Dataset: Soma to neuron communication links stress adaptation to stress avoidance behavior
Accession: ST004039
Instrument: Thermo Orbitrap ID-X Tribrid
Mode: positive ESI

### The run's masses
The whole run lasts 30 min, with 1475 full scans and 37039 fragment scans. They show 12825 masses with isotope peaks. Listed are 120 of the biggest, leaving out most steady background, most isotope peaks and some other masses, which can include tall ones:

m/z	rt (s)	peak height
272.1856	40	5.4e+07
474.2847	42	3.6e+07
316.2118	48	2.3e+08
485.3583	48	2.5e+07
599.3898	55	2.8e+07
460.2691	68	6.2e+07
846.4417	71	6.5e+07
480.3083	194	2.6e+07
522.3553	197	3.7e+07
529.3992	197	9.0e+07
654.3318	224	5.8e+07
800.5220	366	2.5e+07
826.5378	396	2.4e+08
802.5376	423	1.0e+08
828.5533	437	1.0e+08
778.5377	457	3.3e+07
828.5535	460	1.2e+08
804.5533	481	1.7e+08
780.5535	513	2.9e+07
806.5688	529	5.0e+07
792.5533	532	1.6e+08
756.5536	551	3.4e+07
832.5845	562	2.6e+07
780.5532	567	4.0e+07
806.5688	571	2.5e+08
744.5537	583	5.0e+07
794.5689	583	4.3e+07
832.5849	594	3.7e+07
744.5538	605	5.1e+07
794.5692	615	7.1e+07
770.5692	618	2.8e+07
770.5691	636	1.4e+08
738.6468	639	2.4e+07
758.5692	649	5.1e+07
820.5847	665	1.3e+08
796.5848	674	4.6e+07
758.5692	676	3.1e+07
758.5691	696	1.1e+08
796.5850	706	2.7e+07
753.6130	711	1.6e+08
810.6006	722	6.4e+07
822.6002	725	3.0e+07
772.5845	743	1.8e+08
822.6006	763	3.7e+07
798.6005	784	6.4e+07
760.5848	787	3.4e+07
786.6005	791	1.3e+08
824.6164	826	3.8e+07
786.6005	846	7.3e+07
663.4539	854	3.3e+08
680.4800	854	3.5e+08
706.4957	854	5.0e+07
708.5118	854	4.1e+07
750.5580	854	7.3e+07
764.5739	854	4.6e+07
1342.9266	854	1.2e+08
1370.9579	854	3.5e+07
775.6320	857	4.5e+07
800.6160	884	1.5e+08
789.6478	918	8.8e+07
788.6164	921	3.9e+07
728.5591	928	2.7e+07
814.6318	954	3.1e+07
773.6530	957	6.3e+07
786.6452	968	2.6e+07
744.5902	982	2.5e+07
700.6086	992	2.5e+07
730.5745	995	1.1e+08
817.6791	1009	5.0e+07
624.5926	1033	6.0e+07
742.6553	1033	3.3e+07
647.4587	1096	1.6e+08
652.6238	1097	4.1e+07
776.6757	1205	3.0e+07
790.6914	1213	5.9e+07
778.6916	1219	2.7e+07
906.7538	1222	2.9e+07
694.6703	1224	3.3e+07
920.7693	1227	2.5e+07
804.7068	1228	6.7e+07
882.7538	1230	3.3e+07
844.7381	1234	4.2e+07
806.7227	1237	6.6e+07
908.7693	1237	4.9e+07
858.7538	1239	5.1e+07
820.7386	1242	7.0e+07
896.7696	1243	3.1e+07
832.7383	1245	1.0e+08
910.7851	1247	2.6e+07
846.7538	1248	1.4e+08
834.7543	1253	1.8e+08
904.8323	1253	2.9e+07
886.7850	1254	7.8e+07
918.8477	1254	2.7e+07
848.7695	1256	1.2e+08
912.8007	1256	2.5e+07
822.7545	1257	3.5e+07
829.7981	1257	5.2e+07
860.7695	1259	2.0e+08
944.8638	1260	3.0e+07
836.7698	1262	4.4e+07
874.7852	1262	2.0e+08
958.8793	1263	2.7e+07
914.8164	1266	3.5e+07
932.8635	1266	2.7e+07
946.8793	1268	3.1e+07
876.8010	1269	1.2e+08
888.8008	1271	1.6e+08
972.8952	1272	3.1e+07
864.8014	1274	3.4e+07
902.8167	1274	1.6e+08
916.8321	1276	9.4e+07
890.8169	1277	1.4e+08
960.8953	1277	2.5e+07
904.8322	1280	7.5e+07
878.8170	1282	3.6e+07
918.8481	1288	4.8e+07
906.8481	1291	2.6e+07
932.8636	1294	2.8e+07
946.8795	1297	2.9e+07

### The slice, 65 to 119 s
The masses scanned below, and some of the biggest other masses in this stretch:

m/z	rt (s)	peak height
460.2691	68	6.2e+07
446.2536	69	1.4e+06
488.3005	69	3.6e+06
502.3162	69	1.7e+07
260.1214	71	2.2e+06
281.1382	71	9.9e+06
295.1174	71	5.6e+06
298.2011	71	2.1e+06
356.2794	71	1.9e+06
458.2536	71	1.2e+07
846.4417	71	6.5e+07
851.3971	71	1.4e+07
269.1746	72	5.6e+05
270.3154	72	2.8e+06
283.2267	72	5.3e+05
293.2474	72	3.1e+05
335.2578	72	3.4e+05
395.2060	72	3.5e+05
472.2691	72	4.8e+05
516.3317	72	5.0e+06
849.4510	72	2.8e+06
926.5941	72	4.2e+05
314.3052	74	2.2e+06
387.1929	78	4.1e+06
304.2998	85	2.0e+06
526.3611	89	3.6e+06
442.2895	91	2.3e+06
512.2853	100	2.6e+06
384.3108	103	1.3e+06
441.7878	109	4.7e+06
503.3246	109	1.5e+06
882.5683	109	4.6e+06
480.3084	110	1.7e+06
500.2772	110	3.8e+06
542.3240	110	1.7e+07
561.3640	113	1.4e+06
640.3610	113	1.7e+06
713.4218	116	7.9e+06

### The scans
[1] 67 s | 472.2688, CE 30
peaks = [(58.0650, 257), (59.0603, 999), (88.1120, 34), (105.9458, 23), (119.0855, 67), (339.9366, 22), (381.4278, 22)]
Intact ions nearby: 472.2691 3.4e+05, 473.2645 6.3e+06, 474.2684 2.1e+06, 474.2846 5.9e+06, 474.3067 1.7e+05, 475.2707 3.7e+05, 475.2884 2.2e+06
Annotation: Fragments with one fitting formula: 119.0855 C9H11+, 59.0603 C2H7N2+, 58.0650 C3H8N+. Ranked ion formulas (unconfirmed): C22H39ClN5O4+ 0.16. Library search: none.

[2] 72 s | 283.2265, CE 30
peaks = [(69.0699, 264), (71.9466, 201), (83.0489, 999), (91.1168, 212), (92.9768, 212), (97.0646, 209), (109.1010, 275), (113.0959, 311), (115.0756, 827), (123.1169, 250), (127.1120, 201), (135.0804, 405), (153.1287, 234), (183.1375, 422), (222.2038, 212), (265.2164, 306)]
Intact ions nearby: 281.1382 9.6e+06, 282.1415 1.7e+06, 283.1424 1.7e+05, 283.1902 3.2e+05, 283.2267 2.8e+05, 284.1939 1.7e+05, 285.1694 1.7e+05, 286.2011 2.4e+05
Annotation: Ion formula probably C17H31O3+. The spectrum may be mixed.
Fragment ions:
- m/z 69.0699 C5H9+
- m/z 83.0489 C5H7O+
- m/z 97.0646 C6H9O+
- m/z 109.1010 C8H13+
- m/z 113.0959 C7H13O+
- m/z 115.0756 C6H11O2+
- m/z 123.1169 C9H15+
- m/z 127.1120 C8H15O+
- m/z 135.0804 C9H11O+
- m/z 183.1375 C11H19O2+
- m/z 265.2164 C17H29O2+

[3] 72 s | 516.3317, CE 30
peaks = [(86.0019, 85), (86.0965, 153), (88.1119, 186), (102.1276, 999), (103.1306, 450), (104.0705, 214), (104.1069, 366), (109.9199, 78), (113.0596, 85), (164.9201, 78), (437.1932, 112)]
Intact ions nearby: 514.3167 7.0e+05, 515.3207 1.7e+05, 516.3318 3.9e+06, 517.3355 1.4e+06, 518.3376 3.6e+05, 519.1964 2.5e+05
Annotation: Fragments with one fitting formula: 113.0596 C6H9O2+, 104.1069 C5H14NO+, 104.0705 C4H10NO2+, 102.1276 C6H16N+, 88.1119 C5H14N+, 86.0965 C5H12N+. No confident formula. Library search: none.

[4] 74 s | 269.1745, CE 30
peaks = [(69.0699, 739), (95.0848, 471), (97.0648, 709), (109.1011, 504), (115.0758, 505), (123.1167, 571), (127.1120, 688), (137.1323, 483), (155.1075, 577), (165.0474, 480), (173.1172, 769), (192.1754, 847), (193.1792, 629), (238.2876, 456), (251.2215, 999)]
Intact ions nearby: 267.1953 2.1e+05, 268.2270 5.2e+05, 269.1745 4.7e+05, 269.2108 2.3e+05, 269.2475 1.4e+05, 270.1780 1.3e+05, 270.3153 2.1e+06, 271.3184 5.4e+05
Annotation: Ion formula probably C15H25O4+. This scan alone may not settle the call.
Fragment ions:
- m/z 69.0699 C5H9+
- m/z 95.0848 C7H11+
- m/z 97.0648 C6H9O+
- m/z 109.1011 C8H13+
- m/z 115.0758 C6H11O2+
- m/z 123.1167 C9H15+
- m/z 127.1120 C8H15O+
- m/z 137.1323 C10H17+
- m/z 173.1172 C9H17O3+

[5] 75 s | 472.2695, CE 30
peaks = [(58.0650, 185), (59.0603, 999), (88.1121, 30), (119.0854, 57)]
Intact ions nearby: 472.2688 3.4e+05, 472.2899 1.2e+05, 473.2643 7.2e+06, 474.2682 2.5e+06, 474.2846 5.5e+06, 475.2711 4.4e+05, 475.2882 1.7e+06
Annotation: Fragments with one fitting formula: 119.0854 C9H11+, 59.0603 C2H7N2+, 58.0650 C3H8N+. No confident formula. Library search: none.

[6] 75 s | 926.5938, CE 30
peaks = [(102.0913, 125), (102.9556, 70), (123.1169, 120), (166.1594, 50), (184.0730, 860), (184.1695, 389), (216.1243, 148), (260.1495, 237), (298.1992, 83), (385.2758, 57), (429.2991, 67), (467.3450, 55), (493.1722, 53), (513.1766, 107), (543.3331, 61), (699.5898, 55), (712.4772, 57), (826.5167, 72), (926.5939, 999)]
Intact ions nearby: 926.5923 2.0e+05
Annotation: Fragments with one fitting formula: 123.1169 C9H15+, 102.0913 C5H12NO+. No confident formula. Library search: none.

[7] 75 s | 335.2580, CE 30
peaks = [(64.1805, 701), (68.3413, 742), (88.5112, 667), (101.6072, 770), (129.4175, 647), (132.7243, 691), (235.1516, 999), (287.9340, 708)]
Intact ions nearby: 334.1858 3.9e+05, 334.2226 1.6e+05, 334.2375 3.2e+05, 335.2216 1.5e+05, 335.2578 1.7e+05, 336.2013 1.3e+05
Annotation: Ion formula probably C21H35O3+. This ion alone may not settle the call. Much of the strong signal is not assigned to this ion.

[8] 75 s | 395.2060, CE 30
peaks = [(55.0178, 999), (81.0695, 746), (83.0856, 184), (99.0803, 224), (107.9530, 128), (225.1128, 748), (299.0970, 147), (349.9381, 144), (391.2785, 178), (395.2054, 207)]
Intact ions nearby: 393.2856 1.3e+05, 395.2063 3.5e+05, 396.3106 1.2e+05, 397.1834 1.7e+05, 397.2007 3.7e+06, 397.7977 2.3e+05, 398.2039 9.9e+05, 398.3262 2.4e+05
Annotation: Ion formula probably C21H31O7+.
Fragment ions:
- m/z 55.0178 C3H3O+
- m/z 81.0695 C6H9+
- m/z 83.0856 C6H11+
- m/z 99.0803 C6H11O+
- m/z 225.1128 C12H17O4+
- m/z 395.2054 C21H31O7+ (precursor)

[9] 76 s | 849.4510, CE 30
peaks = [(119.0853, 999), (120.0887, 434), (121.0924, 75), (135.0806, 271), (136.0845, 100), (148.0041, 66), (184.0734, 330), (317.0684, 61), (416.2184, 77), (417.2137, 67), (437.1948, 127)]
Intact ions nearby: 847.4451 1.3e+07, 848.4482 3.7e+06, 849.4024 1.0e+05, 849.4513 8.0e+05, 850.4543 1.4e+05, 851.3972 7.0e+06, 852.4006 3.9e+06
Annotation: Fragments with one fitting formula: 135.0806 C9H11O+, 119.0853 C9H11+. No confident formula. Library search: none.

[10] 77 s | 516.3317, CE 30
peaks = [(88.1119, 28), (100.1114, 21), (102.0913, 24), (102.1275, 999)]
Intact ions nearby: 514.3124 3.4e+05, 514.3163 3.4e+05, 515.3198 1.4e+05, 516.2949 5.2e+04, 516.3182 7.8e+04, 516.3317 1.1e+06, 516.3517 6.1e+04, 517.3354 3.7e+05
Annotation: Fragments with one fitting formula: 102.1275 C6H16N+. Ranked ion formulas (unconfirmed): C30H46NO6+ 0.71. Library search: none.

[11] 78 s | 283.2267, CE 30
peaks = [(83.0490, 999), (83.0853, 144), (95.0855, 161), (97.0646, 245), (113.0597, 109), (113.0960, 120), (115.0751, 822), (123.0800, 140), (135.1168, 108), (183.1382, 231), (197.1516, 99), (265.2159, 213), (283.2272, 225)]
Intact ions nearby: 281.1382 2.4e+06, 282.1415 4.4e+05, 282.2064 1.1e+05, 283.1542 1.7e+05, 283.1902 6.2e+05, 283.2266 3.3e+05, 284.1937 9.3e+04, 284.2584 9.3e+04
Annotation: Ion formula probably C17H31O3+. The spectrum may be mixed.
Fragment ions:
- m/z 83.0490 C5H7O+
- m/z 83.0853 C6H11+
- m/z 95.0855 C7H11+
- m/z 97.0646 C6H9O+
- m/z 113.0597 C6H9O2+
- m/z 113.0960 C7H13O+
- m/z 115.0751 C6H11O2+
- m/z 123.0800 C8H11O+
- m/z 135.1168 C10H15+
- m/z 183.1382 C11H19O2+
- m/z 265.2159 C17H29O2+
- m/z 283.2272 C17H31O3+ (precursor)

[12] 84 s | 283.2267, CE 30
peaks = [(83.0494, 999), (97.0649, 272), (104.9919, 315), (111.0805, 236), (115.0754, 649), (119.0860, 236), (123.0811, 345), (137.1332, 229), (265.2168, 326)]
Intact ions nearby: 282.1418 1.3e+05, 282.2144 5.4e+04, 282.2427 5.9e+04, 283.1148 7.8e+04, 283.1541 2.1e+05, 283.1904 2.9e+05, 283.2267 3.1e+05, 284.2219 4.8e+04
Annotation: Ion formula probably C17H31O3+. The spectrum may be mixed.
Fragment ions:
- m/z 83.0494 C5H7O+
- m/z 97.0649 C6H9O+
- m/z 111.0805 C7H11O+
- m/z 115.0754 C6H11O2+
- m/z 119.0860 C9H11+
- m/z 123.0811 C8H11O+
- m/z 137.1332 C10H17+

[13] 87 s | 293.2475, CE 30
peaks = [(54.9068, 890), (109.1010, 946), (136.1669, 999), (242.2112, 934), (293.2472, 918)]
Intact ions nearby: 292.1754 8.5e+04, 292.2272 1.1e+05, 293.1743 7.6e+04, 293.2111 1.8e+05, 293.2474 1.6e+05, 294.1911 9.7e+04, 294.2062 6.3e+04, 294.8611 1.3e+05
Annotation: Ion formula probably C19H33O2+. This scan alone may not settle the call. The spectrum may be mixed.

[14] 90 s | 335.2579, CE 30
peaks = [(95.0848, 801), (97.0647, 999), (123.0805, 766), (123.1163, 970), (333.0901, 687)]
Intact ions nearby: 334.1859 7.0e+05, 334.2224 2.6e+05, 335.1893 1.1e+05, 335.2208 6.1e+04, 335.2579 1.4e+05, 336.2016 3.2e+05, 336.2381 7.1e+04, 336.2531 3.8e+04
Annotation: Ion formula C21H35O3+; adduct and structure open.
Fragment ions:
- m/z 95.0848 C7H11+
- m/z 97.0647 C6H9O+
- m/z 123.0805 C8H11O+
- m/z 123.1163 C9H15+

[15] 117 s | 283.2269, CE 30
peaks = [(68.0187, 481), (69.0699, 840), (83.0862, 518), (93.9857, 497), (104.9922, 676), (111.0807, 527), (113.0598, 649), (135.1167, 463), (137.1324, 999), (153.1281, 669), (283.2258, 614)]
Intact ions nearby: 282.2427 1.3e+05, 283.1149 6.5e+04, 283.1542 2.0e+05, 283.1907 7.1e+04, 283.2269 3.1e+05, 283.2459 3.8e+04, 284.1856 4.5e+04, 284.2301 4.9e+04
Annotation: Ion formula probably C17H31O3+. This scan alone may not settle the call. The spectrum may be mixed.
Structure candidates for C17H30O3 [M+H]+, most likely first:
- CCOC(=O)C=C(C)C=CCC(C)CCC(O)C(C)C (0.10)
- none of these (0.90)
Fragment ions:
- m/z 69.0699 C5H9+
- m/z 83.0862 C6H11+
- m/z 111.0807 C7H11O+
- m/z 113.0598 C6H9O2+
- m/z 135.1167 C10H15+
- m/z 137.1324 C10H17+
- m/z 153.1281 C10H17O+
- m/z 283.2258 C17H31O3+ (precursor)

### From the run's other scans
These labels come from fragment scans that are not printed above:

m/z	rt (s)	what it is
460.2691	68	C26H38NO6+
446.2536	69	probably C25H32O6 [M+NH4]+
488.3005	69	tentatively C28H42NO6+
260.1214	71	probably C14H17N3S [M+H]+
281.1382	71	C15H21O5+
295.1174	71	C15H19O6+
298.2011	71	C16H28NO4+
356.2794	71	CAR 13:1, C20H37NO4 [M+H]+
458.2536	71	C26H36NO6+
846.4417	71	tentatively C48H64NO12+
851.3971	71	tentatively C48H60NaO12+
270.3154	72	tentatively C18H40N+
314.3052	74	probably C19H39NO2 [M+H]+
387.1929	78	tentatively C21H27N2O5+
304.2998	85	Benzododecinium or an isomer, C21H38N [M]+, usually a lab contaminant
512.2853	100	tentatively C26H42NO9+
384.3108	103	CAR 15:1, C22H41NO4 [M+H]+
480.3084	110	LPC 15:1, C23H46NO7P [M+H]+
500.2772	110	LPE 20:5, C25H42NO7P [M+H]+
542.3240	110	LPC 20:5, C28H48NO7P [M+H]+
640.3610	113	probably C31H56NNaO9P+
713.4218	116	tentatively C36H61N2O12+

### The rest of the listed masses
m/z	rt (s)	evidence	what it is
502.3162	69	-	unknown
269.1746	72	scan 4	tentatively C15H25O4+
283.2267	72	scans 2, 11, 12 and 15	tentatively C17H31O3+ (the spectrum may be mixed)
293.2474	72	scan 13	tentatively C19H33O2+ (the spectrum may be mixed)
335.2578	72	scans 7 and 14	tentatively C21H35O3+ (the spectrum may be mixed)
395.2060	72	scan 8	tentatively C21H31O7+
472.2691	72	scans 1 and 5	unknown
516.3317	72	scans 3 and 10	unknown
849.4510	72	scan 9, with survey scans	probably an isotope peak of 846.4417
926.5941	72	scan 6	unknown
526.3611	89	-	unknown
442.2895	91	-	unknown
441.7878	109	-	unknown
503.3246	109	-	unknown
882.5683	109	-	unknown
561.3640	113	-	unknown